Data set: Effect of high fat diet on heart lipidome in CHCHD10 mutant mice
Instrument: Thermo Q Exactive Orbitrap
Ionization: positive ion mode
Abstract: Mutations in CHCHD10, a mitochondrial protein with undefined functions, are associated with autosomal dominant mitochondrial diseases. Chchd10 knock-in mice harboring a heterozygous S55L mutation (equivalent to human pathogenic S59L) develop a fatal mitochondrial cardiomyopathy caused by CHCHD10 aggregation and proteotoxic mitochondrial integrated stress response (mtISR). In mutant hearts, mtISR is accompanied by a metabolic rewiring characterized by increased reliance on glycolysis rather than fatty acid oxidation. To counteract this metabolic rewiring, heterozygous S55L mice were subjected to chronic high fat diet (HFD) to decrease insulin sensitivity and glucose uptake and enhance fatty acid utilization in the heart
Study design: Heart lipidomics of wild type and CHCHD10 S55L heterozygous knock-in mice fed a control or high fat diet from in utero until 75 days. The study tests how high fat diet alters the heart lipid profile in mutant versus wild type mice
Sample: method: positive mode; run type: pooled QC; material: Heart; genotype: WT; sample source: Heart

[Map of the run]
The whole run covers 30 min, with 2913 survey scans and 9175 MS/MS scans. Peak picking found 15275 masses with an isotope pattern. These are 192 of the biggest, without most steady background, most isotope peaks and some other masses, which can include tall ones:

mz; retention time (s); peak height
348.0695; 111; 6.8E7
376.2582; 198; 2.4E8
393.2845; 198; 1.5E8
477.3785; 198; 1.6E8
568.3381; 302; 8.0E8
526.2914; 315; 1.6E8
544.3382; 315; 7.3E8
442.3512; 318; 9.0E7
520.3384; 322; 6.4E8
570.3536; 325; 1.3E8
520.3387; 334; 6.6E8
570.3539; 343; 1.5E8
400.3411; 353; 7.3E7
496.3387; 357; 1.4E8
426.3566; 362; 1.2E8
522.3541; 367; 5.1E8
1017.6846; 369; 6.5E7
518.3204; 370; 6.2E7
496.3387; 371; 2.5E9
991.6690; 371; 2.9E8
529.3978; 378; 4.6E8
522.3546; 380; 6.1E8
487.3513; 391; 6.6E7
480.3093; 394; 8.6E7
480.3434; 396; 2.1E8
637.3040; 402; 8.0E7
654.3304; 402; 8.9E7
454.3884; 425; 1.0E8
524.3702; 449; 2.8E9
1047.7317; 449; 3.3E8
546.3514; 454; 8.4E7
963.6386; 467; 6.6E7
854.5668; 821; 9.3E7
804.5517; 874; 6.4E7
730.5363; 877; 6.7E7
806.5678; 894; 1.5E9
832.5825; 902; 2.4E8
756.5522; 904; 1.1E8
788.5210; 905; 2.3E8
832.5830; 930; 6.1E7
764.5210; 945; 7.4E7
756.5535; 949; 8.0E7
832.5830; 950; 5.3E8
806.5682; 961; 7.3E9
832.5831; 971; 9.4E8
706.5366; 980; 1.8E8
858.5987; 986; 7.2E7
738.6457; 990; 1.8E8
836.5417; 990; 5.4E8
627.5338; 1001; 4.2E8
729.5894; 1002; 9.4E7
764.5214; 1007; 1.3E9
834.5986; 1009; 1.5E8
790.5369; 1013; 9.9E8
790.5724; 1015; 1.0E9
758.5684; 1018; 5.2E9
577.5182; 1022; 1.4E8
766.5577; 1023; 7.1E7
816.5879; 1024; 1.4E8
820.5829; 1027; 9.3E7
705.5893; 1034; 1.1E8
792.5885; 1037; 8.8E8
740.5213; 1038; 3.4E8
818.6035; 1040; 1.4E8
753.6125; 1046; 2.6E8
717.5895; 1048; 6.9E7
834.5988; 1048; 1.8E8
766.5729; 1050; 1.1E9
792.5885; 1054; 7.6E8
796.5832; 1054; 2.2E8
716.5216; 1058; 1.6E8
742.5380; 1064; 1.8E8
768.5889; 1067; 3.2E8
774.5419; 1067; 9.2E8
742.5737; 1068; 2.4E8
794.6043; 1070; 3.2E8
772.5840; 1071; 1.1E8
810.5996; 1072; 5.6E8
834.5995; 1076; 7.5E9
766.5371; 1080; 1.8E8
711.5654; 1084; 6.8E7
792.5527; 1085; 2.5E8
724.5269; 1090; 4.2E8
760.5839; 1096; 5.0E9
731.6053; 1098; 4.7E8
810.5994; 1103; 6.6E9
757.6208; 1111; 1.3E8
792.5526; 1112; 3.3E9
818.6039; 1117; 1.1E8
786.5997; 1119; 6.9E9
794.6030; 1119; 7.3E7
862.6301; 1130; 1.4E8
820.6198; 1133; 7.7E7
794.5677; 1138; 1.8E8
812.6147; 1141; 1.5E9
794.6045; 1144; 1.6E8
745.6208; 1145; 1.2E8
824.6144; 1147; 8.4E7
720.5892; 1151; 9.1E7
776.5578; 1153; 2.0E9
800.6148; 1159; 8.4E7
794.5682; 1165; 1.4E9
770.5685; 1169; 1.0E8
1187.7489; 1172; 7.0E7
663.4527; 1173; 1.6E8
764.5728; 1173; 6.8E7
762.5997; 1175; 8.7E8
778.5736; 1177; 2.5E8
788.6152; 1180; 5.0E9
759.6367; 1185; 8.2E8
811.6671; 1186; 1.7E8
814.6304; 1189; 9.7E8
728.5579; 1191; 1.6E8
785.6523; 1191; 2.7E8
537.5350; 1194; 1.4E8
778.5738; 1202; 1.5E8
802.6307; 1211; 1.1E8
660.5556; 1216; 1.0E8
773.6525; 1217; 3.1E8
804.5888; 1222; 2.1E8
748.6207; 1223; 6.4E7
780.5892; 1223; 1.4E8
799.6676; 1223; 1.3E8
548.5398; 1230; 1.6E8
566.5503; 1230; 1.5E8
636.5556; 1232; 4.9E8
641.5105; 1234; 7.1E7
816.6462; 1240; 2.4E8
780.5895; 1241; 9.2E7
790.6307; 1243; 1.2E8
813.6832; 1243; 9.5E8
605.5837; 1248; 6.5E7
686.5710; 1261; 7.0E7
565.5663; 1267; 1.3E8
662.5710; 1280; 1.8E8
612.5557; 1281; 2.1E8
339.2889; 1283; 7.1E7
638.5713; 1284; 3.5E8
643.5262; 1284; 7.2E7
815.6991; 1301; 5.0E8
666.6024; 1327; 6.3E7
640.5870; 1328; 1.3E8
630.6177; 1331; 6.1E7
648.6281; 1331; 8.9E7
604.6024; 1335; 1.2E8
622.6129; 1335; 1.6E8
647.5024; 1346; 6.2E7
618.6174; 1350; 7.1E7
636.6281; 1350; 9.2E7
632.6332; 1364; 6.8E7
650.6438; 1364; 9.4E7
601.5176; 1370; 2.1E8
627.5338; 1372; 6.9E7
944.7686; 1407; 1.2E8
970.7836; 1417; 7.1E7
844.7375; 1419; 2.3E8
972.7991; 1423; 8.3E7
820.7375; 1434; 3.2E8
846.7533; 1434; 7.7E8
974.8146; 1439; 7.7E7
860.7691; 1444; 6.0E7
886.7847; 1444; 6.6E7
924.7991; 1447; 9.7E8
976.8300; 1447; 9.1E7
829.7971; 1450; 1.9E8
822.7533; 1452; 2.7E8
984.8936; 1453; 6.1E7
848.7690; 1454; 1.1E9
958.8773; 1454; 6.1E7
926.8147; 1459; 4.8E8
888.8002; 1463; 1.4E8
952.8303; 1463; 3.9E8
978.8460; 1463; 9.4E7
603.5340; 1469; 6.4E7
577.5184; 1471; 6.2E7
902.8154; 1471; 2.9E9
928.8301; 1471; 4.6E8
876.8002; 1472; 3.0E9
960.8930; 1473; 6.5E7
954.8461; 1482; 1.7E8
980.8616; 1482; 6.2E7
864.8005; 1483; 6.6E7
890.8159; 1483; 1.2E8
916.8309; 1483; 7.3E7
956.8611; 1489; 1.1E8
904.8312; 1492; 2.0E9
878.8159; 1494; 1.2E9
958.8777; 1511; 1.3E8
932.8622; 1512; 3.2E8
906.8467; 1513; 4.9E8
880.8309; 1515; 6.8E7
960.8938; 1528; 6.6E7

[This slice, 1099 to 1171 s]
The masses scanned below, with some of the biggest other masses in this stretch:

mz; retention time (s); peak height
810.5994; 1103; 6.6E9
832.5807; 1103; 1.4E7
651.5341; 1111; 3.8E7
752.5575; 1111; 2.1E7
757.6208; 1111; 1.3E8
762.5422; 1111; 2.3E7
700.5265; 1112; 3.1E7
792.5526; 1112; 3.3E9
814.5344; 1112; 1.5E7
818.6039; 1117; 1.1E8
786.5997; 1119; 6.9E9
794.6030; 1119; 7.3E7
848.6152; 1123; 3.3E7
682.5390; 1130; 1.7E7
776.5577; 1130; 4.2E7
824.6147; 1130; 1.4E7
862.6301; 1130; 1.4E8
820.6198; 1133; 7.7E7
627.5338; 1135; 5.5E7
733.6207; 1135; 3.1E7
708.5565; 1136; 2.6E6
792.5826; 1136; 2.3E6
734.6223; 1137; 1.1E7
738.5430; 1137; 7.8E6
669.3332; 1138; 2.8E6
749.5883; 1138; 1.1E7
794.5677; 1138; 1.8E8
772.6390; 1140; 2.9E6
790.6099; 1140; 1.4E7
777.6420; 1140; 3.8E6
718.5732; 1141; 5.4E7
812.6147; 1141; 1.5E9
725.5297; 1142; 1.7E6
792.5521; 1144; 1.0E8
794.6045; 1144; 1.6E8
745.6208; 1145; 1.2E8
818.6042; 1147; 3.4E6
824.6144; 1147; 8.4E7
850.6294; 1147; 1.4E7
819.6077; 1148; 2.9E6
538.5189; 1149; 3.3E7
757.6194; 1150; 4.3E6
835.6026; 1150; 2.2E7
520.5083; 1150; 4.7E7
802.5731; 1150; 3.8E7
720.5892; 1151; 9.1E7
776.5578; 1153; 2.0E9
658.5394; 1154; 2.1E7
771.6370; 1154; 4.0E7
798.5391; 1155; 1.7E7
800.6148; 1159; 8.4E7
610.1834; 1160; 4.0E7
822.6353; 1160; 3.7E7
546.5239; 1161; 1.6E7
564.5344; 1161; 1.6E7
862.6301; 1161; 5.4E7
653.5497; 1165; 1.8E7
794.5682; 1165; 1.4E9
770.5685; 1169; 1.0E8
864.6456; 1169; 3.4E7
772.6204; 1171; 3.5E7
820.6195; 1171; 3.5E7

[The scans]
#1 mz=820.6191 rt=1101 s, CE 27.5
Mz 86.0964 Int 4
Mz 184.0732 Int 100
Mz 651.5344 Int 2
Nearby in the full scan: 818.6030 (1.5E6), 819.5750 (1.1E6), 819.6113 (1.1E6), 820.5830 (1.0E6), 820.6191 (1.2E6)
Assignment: ether phosphatidylcholine; PC O-40:6; C48H86NO7P; [M+H]+.

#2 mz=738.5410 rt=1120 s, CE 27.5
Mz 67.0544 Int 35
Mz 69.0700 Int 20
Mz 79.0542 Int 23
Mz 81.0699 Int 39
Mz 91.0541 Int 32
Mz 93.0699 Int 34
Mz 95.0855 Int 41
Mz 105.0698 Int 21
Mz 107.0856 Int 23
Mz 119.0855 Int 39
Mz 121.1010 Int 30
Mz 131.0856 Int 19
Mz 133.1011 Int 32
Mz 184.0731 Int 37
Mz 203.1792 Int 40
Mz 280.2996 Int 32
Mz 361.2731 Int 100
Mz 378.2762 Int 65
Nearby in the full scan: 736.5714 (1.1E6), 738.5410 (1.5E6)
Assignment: The ion is C42H77NO7P+. Likely class: Glycerophospholipids.
Peak formulas, by exact mass:
- m/z 378.2762 C19H41NO4P+
- m/z 361.2731 C23H37O3+
- m/z 280.2996 C19H38N+
- m/z 203.1792 C15H23+
- m/z 133.1011 C10H13+
- m/z 131.0856 C10H11+
- m/z 121.1010 C9H13+
- m/z 119.0855 C9H11+
- m/z 107.0856 C8H11+
- m/z 105.0698 C8H9+
- m/z 95.0855 C7H11+
- m/z 93.0699 C7H9+
- m/z 91.0541 C7H7+
- m/z 81.0699 C6H9+
- m/z 79.0542 C6H7+
- m/z 69.0700 C5H9+
- m/z 67.0544 C5H7+

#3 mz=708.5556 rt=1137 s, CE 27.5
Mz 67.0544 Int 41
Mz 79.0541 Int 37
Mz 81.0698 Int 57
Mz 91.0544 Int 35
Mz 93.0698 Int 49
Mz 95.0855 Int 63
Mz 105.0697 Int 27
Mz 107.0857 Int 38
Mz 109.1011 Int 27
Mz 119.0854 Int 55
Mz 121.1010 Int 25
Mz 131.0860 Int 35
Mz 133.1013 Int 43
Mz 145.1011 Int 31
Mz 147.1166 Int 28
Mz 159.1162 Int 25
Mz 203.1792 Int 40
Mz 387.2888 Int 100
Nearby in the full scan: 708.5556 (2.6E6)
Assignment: C45H74NO5+; most likely C45H70O5 as [M+NH4]+. No structure assigned. Likely class: Glycerolipids.
Peak formulas, by exact mass:
- m/z 387.2888 C25H39O3+
- m/z 203.1792 C15H23+
- m/z 159.1162 C12H15+
- m/z 147.1166 C11H15+
- m/z 145.1011 C11H13+
- m/z 133.1013 C10H13+
- m/z 131.0860 C10H11+
- m/z 121.1010 C9H13+
- m/z 119.0854 C9H11+
- m/z 109.1011 C8H13+
- m/z 107.0857 C8H11+
- m/z 105.0697 C8H9+
- m/z 95.0855 C7H11+
- m/z 93.0698 C7H9+
- m/z 91.0544 C7H7+
- m/z 81.0698 C6H9+
- m/z 79.0541 C6H7+
- m/z 67.0544 C5H7+

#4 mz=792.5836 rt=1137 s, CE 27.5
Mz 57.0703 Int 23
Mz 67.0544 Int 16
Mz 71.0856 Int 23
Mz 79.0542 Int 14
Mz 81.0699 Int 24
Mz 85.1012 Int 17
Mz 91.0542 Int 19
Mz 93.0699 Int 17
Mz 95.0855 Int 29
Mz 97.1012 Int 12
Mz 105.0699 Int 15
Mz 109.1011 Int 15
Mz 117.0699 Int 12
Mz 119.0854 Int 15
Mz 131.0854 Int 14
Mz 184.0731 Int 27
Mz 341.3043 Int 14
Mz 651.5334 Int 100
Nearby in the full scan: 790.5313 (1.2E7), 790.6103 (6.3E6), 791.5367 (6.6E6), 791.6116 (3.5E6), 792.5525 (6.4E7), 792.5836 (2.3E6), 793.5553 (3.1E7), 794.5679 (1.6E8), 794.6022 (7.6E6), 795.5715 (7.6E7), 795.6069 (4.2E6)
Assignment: Fragments with one fitting formula: 131.0854 C10H11+, 119.0854 C9H11+, 117.0699 C9H9+, 109.1011 C8H13+, 105.0699 C8H9+, 97.1012 C7H13+, 95.0855 C7H11+, 93.0699 C7H9+, 91.0542 C7H7+, 85.1012 C6H13+, 81.0699 C6H9+, 79.0542 C6H7+, 71.0856 C5H11+, 67.0544 C5H7+, 57.0703 C4H9+. Possible markers: 91.0542 (benzyl or tropylium). The spectrum may be mixed.

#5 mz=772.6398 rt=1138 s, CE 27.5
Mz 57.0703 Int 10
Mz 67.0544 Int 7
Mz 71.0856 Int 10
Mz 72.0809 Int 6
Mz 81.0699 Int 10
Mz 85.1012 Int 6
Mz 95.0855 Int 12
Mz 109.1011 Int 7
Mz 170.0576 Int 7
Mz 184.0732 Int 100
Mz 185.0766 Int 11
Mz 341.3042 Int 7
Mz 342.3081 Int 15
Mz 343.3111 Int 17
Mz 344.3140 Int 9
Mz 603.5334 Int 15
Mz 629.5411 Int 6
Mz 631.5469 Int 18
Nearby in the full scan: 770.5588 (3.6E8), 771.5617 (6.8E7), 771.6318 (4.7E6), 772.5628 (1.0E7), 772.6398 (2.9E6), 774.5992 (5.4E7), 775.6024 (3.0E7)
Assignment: Fragments with one fitting formula: 109.1011 C8H13+, 95.0855 C7H11+, 85.1012 C6H13+, 81.0699 C6H9+, 72.0809 C4H10N+, 71.0856 C5H11+, 67.0544 C5H7+, 57.0703 C4H9+. The spectrum may be mixed.

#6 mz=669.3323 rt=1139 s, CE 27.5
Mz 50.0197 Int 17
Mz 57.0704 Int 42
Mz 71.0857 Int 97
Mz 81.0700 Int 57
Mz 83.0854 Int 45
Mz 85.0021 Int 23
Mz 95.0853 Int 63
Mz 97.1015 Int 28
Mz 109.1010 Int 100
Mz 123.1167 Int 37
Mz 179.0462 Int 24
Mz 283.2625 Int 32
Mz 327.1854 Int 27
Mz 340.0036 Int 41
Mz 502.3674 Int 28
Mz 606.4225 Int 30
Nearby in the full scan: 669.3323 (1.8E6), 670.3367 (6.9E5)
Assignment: Fragments with one fitting formula: 123.1167 C9H15+, 109.1010 C8H13+, 97.1015 C7H13+, 95.0853 C7H11+, 83.0854 C6H11+, 81.0700 C6H9+, 71.0857 C5H11+, 57.0704 C4H9+.

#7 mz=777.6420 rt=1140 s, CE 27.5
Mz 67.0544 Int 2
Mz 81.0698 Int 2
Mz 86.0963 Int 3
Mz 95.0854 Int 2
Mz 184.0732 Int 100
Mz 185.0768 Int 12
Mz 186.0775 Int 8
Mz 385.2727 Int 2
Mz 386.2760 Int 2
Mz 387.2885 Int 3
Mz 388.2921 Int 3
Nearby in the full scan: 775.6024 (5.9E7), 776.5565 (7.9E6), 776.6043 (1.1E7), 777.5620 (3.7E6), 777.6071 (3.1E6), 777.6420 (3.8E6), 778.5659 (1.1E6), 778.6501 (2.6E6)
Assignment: Likely the lipid PC O-35:1 (C43H86NO7P, [M+NH4]+). The spectrum may be mixed.

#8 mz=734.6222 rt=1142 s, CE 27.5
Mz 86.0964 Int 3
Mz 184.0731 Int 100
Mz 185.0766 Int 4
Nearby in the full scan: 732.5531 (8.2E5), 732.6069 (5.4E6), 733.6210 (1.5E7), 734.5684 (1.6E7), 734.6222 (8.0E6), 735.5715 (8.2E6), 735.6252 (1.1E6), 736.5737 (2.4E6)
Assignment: Lipid SM 36:0;O2 (C41H85N2O6P, [M+H]+); chains and positions are not fixed. The selected precursor is its M+1 isotope peak. The spectrum may be mixed.

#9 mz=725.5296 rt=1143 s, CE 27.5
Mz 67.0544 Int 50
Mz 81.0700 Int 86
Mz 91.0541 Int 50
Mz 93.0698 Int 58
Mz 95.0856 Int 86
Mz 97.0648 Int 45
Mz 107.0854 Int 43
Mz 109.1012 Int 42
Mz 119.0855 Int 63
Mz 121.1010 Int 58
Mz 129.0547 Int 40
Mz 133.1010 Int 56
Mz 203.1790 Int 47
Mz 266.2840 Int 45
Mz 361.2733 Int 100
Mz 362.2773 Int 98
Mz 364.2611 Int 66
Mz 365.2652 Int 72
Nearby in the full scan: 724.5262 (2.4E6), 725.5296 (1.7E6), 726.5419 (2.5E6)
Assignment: The ion is C41H75NO7P+. Likely class: Glycerophospholipids. The selected precursor is its M+1 isotope peak.

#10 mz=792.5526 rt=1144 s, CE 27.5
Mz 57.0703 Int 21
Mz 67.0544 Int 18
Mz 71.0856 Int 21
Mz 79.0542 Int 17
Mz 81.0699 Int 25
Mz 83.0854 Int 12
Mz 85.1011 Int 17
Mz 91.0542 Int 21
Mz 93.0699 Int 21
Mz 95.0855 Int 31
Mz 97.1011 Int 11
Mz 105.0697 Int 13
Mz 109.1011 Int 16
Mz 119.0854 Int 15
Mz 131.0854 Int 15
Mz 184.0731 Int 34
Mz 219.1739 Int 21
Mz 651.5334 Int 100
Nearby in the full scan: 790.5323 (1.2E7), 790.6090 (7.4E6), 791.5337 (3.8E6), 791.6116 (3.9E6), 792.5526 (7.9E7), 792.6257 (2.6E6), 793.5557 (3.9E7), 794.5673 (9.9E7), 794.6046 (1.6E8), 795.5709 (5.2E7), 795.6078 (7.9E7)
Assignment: Ion formula probably C45H79NO8P+. Likely class: Glycerophospholipids.
Peak formulas, by exact mass:
- m/z 651.5334 C43H71O4+
- m/z 219.1739 C15H23O+
- m/z 131.0854 C10H11+
- m/z 119.0854 C9H11+
- m/z 109.1011 C8H13+
- m/z 105.0697 C8H9+
- m/z 97.1011 C7H13+
- m/z 95.0855 C7H11+
- m/z 93.0699 C7H9+
- m/z 91.0542 C7H7+
- m/z 85.1011 C6H13+
- m/z 83.0854 C6H11+
- m/z 81.0699 C6H9+
- m/z 79.0542 C6H7+
- m/z 71.0856 C5H11+
- m/z 67.0544 C5H7+
- m/z 57.0703 C4H9+

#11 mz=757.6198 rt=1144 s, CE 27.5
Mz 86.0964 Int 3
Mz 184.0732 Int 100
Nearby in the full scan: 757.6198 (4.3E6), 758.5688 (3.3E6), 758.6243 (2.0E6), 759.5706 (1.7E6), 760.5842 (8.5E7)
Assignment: C43H86N2O6P+; most likely C43H85N2O6P as [M+H]+. No structure assigned. Likely class: Sphingolipids.

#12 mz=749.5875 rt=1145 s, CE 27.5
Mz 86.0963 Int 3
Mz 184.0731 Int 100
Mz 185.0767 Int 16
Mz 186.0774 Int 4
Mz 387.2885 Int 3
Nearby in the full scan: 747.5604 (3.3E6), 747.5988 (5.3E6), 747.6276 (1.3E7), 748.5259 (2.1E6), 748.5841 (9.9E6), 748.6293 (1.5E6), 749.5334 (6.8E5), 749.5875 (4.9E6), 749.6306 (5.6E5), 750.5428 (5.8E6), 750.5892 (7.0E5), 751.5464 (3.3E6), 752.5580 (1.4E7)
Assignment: Tentatively the lipid PC 33:0 (C41H82NO8P, [M+H]+). The selected precursor is its M+1 isotope peak.

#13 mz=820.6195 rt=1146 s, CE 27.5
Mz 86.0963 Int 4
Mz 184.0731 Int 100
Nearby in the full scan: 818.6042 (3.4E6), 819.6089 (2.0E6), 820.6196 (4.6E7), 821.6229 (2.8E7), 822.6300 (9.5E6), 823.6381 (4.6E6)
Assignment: C48H87NO7P+; most likely C48H86NO7P as [M+H]+. No structure assigned.

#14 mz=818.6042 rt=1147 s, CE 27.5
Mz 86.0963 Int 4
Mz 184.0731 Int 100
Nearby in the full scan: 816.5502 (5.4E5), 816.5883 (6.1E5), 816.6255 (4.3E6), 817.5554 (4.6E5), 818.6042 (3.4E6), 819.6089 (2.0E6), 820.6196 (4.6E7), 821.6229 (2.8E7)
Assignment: C48H85NO7P+; most likely C48H84NO7P as [M+H]+. No structure assigned.
Peak formulas, by exact mass:
- m/z 86.0963 C5H12N+

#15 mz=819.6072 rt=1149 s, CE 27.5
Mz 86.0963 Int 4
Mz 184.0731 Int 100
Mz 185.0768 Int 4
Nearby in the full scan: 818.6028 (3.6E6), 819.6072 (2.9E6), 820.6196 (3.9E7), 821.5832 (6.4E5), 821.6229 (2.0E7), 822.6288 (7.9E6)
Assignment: Likely the lipid PC O-40:7 (C48H84NO7P, [M+H]+). The selected precursor is its M+1 isotope peak.

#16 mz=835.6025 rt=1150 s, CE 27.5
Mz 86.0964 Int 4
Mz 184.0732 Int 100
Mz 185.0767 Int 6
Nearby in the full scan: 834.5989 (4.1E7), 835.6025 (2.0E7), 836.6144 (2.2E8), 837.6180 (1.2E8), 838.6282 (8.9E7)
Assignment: Lipid PC 40:6 (C48H84NO8P, [M+H]+); chains and positions are not fixed. The selected precursor is its M+1 isotope peak.

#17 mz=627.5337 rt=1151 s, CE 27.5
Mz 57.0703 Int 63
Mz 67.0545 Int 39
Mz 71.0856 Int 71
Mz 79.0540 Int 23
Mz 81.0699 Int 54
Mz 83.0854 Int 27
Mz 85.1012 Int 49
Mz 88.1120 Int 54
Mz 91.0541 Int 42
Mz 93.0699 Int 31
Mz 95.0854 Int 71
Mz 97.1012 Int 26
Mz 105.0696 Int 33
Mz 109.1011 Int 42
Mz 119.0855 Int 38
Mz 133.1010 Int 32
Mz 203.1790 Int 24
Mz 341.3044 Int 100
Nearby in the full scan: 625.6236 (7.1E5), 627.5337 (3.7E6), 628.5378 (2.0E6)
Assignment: Ion formula probably C41H71O4+.
Peak formulas, by exact mass:
- m/z 341.3044 C21H41O3+
- m/z 203.1790 C15H23+
- m/z 133.1010 C10H13+
- m/z 119.0855 C9H11+
- m/z 109.1011 C8H13+
- m/z 105.0696 C8H9+
- m/z 97.1012 C7H13+
- m/z 95.0854 C7H11+
- m/z 93.0699 C7H9+
- m/z 91.0541 C7H7+
- m/z 85.1012 C6H13+
- m/z 83.0854 C6H11+
- m/z 81.0699 C6H9+
- m/z 79.0540 C6H7+
- m/z 71.0856 C5H11+
- m/z 67.0545 C5H7+
- m/z 57.0703 C4H9+

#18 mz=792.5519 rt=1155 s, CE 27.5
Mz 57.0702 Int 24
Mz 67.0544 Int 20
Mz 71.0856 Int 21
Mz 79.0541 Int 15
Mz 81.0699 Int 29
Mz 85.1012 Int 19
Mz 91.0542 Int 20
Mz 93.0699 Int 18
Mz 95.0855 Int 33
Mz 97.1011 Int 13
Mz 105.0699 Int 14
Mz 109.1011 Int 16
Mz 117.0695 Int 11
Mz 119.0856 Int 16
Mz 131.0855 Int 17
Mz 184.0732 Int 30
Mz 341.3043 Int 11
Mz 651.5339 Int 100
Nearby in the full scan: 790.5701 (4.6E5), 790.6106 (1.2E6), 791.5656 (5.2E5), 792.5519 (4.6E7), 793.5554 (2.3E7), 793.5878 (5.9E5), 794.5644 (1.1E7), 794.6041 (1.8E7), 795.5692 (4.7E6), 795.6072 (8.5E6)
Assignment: Ion formula probably C45H79NO8P+. Likely class: Glycerophospholipids.
Peak formulas, by exact mass:
- m/z 651.5339 C43H71O4+
- m/z 341.3043 C21H41O3+
- m/z 131.0855 C10H11+
- m/z 119.0856 C9H11+
- m/z 117.0695 C9H9+
- m/z 109.1011 C8H13+
- m/z 105.0699 C8H9+
- m/z 97.1011 C7H13+
- m/z 95.0855 C7H11+
- m/z 93.0699 C7H9+
- m/z 91.0542 C7H7+
- m/z 85.1012 C6H13+
- m/z 81.0699 C6H9+
- m/z 79.0541 C6H7+
- m/z 71.0856 C5H11+
- m/z 67.0544 C5H7+
- m/z 57.0702 C4H9+

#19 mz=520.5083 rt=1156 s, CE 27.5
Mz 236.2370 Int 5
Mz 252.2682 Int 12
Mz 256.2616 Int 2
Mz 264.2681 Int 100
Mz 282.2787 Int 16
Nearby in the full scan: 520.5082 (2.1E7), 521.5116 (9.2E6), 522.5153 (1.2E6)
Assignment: ceramide; Cer 18:1;O2/16:0; C34H67NO3; [M+H-H2O]+. Double-bond positions are not determined.
Peak formulas, by exact mass:
- m/z 282.2787 C18H36NO+
- m/z 264.2681 C18H34N+
- m/z 252.2682 C17H34N+
- m/z 236.2370 C16H30N+

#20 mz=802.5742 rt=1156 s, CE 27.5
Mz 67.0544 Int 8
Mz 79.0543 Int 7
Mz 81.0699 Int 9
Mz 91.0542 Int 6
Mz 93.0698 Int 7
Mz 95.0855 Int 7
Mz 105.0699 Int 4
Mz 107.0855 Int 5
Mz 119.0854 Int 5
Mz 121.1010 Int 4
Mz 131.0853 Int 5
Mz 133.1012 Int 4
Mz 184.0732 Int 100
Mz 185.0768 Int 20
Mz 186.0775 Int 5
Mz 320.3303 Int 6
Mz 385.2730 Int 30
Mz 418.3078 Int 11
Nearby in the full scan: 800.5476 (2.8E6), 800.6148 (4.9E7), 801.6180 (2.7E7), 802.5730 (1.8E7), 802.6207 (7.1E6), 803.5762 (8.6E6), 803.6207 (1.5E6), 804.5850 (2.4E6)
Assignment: Ion formula probably C47H81NO7P+. Likely class: Glycerophospholipids.
Peak formulas, by exact mass:
- m/z 418.3078 C22H45NO4P+
- m/z 385.2730 C25H37O3+
- m/z 320.3303 C22H42N+
- m/z 131.0853 C10H11+
- m/z 121.1010 C9H13+
- m/z 119.0854 C9H11+
- m/z 107.0855 C8H11+
- m/z 105.0699 C8H9+
- m/z 95.0855 C7H11+
- m/z 93.0698 C7H9+
- m/z 91.0542 C7H7+
- m/z 81.0699 C6H9+
- m/z 79.0543 C6H7+
- m/z 67.0544 C5H7+

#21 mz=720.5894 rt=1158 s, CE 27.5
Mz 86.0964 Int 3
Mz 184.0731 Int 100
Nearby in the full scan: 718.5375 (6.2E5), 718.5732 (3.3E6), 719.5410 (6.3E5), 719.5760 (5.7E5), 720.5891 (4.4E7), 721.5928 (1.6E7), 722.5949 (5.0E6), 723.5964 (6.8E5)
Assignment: The ion is C40H83NO7P+. Likely class: Glycerophospholipids.

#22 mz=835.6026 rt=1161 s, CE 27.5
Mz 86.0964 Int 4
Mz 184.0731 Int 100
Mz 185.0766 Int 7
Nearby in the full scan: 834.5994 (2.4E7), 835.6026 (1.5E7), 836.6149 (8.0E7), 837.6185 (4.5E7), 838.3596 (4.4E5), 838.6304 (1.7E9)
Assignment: Lipid PC 40:6 (C48H84NO8P, [M+H]+); chains and positions are not fixed. The selected precursor is its M+1 isotope peak.

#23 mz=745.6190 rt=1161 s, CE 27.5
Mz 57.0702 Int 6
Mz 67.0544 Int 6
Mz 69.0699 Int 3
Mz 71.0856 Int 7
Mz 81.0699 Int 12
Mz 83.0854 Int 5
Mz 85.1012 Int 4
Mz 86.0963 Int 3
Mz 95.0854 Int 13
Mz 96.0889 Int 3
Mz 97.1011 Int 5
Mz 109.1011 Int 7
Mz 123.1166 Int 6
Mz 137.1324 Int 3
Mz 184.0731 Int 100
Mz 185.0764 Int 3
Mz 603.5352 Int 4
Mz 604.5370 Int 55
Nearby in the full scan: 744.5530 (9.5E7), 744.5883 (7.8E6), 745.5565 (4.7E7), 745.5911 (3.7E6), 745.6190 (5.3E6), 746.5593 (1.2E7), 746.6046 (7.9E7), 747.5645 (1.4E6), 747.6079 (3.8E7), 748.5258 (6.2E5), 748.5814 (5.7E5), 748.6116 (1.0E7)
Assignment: Likely the lipid SM 37:1;O2 (C42H85N2O6P, [M+H]+). The spectrum may be mixed.
Peak formulas, by exact mass:
- m/z 123.1166 C9H15+
- m/z 109.1011 C8H13+
- m/z 97.1011 C7H13+
- m/z 95.0854 C7H11+
- m/z 85.1012 C6H13+
- m/z 83.0854 C6H11+
- m/z 81.0699 C6H9+
- m/z 71.0856 C5H11+
- m/z 67.0544 C5H7+
- m/z 57.0702 C4H9+

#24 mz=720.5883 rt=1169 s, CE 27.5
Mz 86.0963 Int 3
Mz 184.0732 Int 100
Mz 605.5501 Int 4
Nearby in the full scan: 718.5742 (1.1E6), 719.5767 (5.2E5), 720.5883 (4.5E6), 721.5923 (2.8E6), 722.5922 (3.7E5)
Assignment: Lipid: PC O-32:0 (C40H82NO7P, [M+H]+).

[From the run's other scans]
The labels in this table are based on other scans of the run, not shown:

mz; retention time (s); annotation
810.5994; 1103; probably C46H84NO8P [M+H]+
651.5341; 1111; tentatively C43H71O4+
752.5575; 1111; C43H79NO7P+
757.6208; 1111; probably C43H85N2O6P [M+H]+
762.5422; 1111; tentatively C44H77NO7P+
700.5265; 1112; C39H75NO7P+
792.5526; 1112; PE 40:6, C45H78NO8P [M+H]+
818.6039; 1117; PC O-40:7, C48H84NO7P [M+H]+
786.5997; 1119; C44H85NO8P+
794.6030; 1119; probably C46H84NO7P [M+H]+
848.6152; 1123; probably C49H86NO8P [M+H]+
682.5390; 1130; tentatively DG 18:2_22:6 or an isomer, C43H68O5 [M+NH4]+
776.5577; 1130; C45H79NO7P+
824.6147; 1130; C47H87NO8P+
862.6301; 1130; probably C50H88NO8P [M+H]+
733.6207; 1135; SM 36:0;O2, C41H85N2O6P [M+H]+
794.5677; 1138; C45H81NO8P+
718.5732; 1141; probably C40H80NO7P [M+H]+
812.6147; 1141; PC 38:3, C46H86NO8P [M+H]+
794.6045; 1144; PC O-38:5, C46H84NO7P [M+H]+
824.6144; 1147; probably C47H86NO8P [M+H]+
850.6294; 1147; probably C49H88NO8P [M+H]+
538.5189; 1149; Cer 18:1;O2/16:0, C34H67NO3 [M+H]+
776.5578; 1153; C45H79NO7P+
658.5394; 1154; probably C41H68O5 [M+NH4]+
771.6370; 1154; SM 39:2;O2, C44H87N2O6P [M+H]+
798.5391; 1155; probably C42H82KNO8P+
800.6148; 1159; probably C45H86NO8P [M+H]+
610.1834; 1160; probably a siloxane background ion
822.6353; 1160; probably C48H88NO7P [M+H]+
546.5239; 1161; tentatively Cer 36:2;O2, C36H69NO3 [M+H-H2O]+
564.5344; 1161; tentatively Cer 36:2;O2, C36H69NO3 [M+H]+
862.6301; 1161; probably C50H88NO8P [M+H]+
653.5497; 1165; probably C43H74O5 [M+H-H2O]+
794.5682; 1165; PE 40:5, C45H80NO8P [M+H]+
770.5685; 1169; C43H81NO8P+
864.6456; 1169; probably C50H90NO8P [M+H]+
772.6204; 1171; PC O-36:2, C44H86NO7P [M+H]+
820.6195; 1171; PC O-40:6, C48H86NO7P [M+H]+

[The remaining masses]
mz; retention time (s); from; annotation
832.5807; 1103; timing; probably [M+Na]+ of the molecule that gives 810.5994 (C46H84NO8P)
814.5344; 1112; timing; probably [M+Na]+ of the molecule that gives 792.5526 (PE 40:6)
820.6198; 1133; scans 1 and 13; PC O-40:6, C48H86NO7P [M+H]+
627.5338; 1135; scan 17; tentatively C41H71O4+
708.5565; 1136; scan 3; probably C45H70O5 [M+NH4]+
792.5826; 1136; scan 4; no label
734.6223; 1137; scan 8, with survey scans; probably an isotope peak of 733.6207
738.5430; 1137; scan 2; C42H77NO7P+
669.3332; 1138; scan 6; no label
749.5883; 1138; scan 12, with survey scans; probably an isotope peak of 748.5835
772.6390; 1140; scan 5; no label
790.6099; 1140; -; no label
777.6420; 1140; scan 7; likely PC O-35:1, C43H86NO7P [M+NH4]+ (the spectrum may be mixed)
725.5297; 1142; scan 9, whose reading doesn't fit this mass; no label
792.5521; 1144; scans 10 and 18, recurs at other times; tentatively C45H79NO8P+ (perhaps background, or a peak's tail)
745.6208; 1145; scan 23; likely SM 37:1;O2, C42H85N2O6P [M+H]+ (the spectrum may be mixed)
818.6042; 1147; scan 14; probably C48H84NO7P [M+H]+
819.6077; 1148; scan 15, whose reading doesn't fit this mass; no label
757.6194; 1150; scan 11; probably C43H85N2O6P [M+H]+
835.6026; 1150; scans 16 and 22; perhaps an isotope peak of C48H85NO8P+
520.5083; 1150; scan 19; Cer 18:1;O2/16:0, C34H67NO3 [M+H-H2O]+
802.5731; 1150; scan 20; tentatively C47H81NO7P+
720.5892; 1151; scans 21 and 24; PC O-32:0, C40H82NO7P [M+H]+

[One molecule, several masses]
- At 1103 s, 2 masses probably come from one molecule, C46H84NO8P: 810.5994 [M+H]+ and 832.5807 [M+Na]+.
- At 1112 s, 2 masses probably come from one molecule, PE 40:6 (C45H78NO8P): 792.5526 [M+H]+ and 814.5344 [M+Na]+.